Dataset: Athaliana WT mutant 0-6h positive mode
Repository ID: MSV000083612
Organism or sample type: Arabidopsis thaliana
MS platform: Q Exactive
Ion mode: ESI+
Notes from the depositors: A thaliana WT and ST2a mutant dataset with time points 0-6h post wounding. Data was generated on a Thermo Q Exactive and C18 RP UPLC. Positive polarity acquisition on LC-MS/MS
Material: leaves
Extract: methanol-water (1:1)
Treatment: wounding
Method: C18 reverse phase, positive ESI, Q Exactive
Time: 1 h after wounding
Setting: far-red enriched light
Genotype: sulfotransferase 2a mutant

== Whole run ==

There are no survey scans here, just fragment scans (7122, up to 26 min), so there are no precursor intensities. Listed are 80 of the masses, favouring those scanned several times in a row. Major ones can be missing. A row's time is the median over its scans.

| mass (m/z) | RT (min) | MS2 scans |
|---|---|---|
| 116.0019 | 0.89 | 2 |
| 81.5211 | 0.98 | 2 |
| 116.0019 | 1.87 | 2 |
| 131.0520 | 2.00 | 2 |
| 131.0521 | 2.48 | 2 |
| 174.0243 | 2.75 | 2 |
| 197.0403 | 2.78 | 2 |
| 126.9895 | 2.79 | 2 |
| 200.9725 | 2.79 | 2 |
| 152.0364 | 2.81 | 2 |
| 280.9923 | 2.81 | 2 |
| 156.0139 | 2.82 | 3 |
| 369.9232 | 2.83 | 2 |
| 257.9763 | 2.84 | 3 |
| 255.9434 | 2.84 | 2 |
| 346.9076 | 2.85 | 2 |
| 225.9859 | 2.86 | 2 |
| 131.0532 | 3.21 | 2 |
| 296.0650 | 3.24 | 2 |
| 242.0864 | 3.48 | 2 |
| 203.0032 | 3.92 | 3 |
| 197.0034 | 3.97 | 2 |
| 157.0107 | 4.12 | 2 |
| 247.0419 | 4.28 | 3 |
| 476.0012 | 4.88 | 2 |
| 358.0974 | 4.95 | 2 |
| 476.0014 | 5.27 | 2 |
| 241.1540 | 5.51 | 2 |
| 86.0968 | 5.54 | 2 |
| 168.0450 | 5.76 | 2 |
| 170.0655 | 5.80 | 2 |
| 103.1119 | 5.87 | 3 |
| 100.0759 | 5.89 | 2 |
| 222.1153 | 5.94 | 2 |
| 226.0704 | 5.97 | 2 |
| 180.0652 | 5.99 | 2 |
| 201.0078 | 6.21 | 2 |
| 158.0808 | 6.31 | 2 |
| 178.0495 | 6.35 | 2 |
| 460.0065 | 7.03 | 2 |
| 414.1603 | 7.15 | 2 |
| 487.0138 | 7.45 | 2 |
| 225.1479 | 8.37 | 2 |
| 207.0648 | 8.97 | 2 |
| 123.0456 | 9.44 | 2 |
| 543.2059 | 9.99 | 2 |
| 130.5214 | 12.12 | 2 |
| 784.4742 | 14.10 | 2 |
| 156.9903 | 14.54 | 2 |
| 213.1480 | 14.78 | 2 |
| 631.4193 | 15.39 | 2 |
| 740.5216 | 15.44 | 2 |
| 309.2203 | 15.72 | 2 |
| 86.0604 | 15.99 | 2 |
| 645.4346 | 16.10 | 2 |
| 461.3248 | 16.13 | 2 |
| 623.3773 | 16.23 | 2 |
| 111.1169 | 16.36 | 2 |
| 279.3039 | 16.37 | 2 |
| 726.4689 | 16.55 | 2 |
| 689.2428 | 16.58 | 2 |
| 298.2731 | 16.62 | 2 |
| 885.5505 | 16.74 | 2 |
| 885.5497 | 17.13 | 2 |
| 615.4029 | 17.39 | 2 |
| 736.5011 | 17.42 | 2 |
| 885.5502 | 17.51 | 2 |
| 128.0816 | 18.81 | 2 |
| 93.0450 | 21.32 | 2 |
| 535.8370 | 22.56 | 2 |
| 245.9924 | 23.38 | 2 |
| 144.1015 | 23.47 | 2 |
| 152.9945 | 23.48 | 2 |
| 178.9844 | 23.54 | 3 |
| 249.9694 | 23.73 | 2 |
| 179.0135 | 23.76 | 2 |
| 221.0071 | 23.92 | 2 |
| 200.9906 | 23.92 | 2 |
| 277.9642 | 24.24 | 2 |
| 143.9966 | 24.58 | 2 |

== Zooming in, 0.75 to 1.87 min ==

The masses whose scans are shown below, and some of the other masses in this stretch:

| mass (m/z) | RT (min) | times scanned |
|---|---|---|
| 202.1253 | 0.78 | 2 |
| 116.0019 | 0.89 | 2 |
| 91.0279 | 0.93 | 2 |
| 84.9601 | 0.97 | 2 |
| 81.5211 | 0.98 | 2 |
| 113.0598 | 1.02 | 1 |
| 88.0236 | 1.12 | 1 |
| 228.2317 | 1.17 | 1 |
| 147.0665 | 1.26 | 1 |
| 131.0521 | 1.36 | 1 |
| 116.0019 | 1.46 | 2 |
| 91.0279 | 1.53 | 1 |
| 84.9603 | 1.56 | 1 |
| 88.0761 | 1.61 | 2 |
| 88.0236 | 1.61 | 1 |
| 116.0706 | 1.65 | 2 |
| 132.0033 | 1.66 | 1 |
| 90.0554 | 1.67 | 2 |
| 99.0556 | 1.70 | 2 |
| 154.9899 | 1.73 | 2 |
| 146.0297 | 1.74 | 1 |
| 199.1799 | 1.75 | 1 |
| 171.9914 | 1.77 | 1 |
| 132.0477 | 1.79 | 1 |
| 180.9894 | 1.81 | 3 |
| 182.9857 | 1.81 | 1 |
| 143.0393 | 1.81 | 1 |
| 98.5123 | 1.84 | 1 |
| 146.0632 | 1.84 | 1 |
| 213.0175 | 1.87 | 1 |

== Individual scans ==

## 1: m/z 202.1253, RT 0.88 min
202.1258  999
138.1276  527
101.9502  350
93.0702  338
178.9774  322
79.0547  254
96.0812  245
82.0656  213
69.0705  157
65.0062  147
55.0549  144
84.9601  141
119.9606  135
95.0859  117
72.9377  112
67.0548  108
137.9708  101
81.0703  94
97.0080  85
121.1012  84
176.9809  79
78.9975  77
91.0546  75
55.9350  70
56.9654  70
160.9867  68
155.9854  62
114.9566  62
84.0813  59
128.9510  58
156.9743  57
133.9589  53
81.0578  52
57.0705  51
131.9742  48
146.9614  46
Likely 9-methanesulfinylnonanenitrile, C[S+]([O-])CCCCCCCCC#N or a close isomer (C10H19NOS, [M+H]+).
Candidates for C10H19NOS [M+H]+, with the chance of each:
9-methanesulfinylnonanenitrile, C[S+]([O-])CCCCCCCCC#N: 0.35
something else: 0.65
Peak assignments:
202.1258 = C10H20NOS+ (precursor)
138.1276 = C9H16N+ (loss of CH4OS)
121.1012 = C9H13+
96.0812 = C6H10N+ (loss of C4H10OS)
95.0859 = C7H11+ (loss of C3H9NOS)
93.0702 = C7H9+
91.0546 = C7H7+
84.0813 = C5H10N+ (loss of C5H10OS)
82.0656 = C5H8N+ (loss of C5H12OS)
81.0703 = C6H9+ (loss of C4H11NOS)
79.0547 = C6H7+
69.0705 = C5H9+ (loss of C5H11NOS)
67.0548 = C5H7+ (loss of C5H13NOS)
65.0062 = CH5OS+ (loss of C9H15N)
57.0705 = C4H9+ (loss of C6H11NOS)
55.0549 = C4H7+ (loss of C6H13NOS)

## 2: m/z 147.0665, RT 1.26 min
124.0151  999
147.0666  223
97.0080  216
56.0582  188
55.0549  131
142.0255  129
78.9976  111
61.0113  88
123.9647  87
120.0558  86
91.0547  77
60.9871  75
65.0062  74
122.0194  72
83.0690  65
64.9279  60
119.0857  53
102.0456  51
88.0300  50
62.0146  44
The ion is C6H12NOS+. The selected precursor is its M+1 isotope peak.

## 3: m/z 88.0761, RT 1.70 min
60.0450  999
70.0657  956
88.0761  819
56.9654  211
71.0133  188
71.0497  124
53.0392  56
C4H10NO+; most likely C4H9NO as [M+H]+. No structure assigned.
Candidates for C4H9NO [M+H]+, with the chance of each:
N-ethylacetamide, CCNC(C)=O: 0.41
3-methylazetidin-2-ol, CC1CNC1O: 0.06
1-methylazetidin-2-ol, CN1CCC1O: 0.06
2-methylazetidin-2-ol, CC1(O)CCN1: 0.04
something else: 0.43
Peak assignments:
88.0761 = C4H10NO+ (precursor)
71.0497 = C4H7O+ (loss of NH3)
70.0657 = C4H8N+ (loss of H2O)
60.0450 = C2H6NO+ (loss of C2H4)
53.0392 = C4H5+ (loss of H2O + NH3)

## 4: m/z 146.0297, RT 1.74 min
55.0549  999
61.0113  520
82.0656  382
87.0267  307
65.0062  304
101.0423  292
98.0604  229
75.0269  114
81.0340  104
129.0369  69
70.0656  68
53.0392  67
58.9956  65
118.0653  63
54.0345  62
By mass alone: 54.0345 C3H4N+. No confident formula. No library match.

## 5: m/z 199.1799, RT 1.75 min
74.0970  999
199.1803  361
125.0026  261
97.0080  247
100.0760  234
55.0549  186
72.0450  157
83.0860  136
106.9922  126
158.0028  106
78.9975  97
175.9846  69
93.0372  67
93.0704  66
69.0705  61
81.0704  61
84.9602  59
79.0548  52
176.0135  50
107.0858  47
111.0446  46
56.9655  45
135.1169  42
C11H23N2O+; most likely C11H22N2O as [M+H]+. No structure assigned.
Candidates for C11H22N2O [M+H]+, with the chance of each:
3-cyclohexyl-1,1-diethylurea, CCN(CC)C(=O)NC1CCCCC1: 0.13
something else: 0.87
Peak assignments:
199.1803 = C11H23N2O+ (precursor)
135.1169 = C10H15+
107.0858 = C8H11+
100.0760 = C5H10NO+ (loss of C6H13N)
93.0704 = C7H9+
83.0860 = C6H11+ (loss of C5H12N2O)
81.0704 = C6H9+ (loss of C5H14N2O)
79.0548 = C6H7+
74.0970 = C4H12N+ (loss of C7H11NO)
72.0450 = C3H6NO+ (loss of C8H17N)
69.0705 = C5H9+ (loss of C6H14N2O)
55.0549 = C4H7+ (loss of C7H16N2O)

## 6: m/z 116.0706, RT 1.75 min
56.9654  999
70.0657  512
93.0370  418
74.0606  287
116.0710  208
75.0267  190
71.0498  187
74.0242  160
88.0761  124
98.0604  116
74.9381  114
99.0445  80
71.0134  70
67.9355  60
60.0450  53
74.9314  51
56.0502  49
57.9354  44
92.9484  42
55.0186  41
C5H10NO2+; most likely C5H9NO2 as [M+H]+. No structure assigned.

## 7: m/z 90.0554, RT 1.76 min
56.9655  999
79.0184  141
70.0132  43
Best ion formula, uncertain: C3H8NO2+. Much of the strong signal is not assigned to this ion.

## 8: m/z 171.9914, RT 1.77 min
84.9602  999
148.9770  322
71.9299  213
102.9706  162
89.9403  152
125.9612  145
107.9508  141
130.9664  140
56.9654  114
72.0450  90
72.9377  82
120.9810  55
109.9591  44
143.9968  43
Likely inorganic or metal-containing ion.

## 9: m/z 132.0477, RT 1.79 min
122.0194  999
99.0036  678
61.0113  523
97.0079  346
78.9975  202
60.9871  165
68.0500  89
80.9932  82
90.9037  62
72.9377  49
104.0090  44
Best ion formula, uncertain: C5H10NOS+. Much of the strong signal is not assigned to this ion.

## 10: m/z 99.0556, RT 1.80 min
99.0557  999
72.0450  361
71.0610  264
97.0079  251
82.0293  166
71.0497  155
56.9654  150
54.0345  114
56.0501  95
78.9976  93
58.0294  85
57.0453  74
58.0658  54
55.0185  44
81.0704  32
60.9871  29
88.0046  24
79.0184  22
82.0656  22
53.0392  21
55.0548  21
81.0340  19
C4H7N2O+; most likely C4H6N2O as [M+H]+. No structure assigned.
Candidates for C4H6N2O [M+H]+, with the chance of each:
4H-1,4-oxazin-3-amine, NC1=COC=CN1: 0.06
3-Amino-5-methylisoxazole, Cc1cc(N)no1: 0.06
something else: 0.88
Peak assignments:
99.0557 = C4H7N2O+ (precursor)
82.0293 = C4H4NO+ (loss of NH3)
72.0450 = C3H6NO+ (loss of HCN)
71.0610 = C3H7N2+ (loss of CO)
58.0294 = C2H4NO+ (loss of C2H3N)
57.0453 = C2H5N2+ (loss of C2H2O)
56.0501 = C3H6N+ (loss of HNCO)
55.0185 = C3H3O+ (loss of CH4N2)
54.0345 = C3H4N+ (loss of CH3NO)

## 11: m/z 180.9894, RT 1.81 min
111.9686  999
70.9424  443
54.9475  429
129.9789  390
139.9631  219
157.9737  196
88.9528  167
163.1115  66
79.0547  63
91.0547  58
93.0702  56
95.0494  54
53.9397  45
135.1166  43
Likely inorganic or metal-containing ion. This scan alone may not settle the call.

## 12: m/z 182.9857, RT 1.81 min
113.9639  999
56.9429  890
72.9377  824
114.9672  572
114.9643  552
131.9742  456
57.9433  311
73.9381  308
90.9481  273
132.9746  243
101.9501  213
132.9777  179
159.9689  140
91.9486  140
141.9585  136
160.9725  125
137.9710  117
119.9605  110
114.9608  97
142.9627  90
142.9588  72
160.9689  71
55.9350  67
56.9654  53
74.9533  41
Likely inorganic or metal-containing ion.

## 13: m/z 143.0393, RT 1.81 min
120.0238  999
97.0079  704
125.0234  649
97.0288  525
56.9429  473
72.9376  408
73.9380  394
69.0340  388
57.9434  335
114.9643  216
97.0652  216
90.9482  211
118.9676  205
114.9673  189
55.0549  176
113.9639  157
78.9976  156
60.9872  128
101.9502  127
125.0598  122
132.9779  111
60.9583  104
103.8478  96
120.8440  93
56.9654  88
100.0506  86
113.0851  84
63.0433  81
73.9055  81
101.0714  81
By mass alone: 97.0652 C6H9O+, 69.0340 C4H5O+, 55.0549 C4H7+. No confident formula. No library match.

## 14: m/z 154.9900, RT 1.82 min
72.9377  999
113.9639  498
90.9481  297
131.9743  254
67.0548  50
Likely inorganic or metal-containing ion.

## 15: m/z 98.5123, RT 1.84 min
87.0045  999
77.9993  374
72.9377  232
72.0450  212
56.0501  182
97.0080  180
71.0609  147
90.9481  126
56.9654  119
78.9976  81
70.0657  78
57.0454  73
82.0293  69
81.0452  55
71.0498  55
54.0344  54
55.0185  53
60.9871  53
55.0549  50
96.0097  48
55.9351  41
No confident formula. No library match.

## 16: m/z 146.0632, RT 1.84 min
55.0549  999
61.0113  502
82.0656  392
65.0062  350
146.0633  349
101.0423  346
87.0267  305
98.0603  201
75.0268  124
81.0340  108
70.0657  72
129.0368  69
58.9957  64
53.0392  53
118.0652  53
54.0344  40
The ion is C6H12NOS+. Class: Sulfoxides.
Peak assignments:
146.0633 = C6H12NOS+ (precursor)
129.0368 = C6H9OS+ (loss of NH3)
101.0423 = C5H9S+ (loss of CH3NO)
98.0603 = C5H8NO+ (loss of CH4S)
87.0267 = C4H7S+ (loss of C2H5NO)
82.0656 = C5H8N+ (loss of CH4OS)
81.0340 = C5H5O+
75.0268 = C3H7S+ (loss of C3H5NO)
70.0657 = C4H8N+ (loss of C2H4OS)
65.0062 = CH5OS+ (loss of C5H7N)
61.0113 = C2H5S+ (loss of C4H7NO)
58.9957 = C2H3S+ (loss of C4H9NO)
55.0549 = C4H7+ (loss of C2H5NOS)
54.0344 = C3H4N+ (loss of C3H8OS)
53.0392 = C4H5+ (loss of C2H7NOS)

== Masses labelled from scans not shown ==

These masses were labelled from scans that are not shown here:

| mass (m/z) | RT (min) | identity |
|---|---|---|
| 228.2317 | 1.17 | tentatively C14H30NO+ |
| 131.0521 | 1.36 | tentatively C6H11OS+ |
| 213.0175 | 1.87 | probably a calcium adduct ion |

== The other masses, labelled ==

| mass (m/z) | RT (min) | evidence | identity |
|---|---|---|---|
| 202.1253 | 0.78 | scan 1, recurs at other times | likely 9-methanesulfinylnonanenitrile or an isomer, C10H19NOS [M+H]+ (perhaps background, or a peak's tail) |
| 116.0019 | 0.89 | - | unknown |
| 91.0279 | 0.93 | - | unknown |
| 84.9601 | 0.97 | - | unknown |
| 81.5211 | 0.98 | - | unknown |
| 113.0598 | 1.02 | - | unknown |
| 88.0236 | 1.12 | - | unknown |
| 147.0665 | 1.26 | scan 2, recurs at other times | perhaps an isotope peak of C6H12NOS+ (perhaps background, or a peak's tail) |
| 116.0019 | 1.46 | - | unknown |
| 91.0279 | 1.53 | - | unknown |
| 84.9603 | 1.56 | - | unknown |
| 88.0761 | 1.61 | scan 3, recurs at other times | probably C4H9NO [M+H]+ (perhaps background, or a peak's tail) |
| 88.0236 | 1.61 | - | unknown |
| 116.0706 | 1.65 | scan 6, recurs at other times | probably C5H9NO2 [M+H]+ (perhaps background, or a peak's tail) |
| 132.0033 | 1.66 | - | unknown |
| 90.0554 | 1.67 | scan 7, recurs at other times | tentatively C3H8NO2+ (the spectrum may be mixed) (perhaps background, or a peak's tail) |
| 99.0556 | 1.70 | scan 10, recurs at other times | probably C4H6N2O [M+H]+ (perhaps background, or a peak's tail) |
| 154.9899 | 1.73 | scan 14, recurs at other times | probably an inorganic or metal-containing ion (perhaps background, or a peak's tail) |
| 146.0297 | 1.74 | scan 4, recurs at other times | unknown (perhaps background, or a peak's tail) |
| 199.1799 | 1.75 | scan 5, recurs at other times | probably C11H22N2O [M+H]+ (perhaps background, or a peak's tail) |
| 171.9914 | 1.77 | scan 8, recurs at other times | probably an inorganic or metal-containing ion (perhaps background, or a peak's tail) |
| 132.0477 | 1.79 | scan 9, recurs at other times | tentatively C5H10NOS+ (the spectrum may be mixed) (perhaps background, or a peak's tail) |
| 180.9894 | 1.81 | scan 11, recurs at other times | probably an inorganic or metal-containing ion (perhaps background, or a peak's tail) |
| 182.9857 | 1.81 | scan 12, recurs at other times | probably an inorganic or metal-containing ion (perhaps background, or a peak's tail) |
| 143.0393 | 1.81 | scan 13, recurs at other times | unknown (perhaps background, or a peak's tail) |
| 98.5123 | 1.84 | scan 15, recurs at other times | unknown (perhaps background, or a peak's tail) |
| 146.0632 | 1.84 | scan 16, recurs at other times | C6H12NOS+ (perhaps background, or a peak's tail) |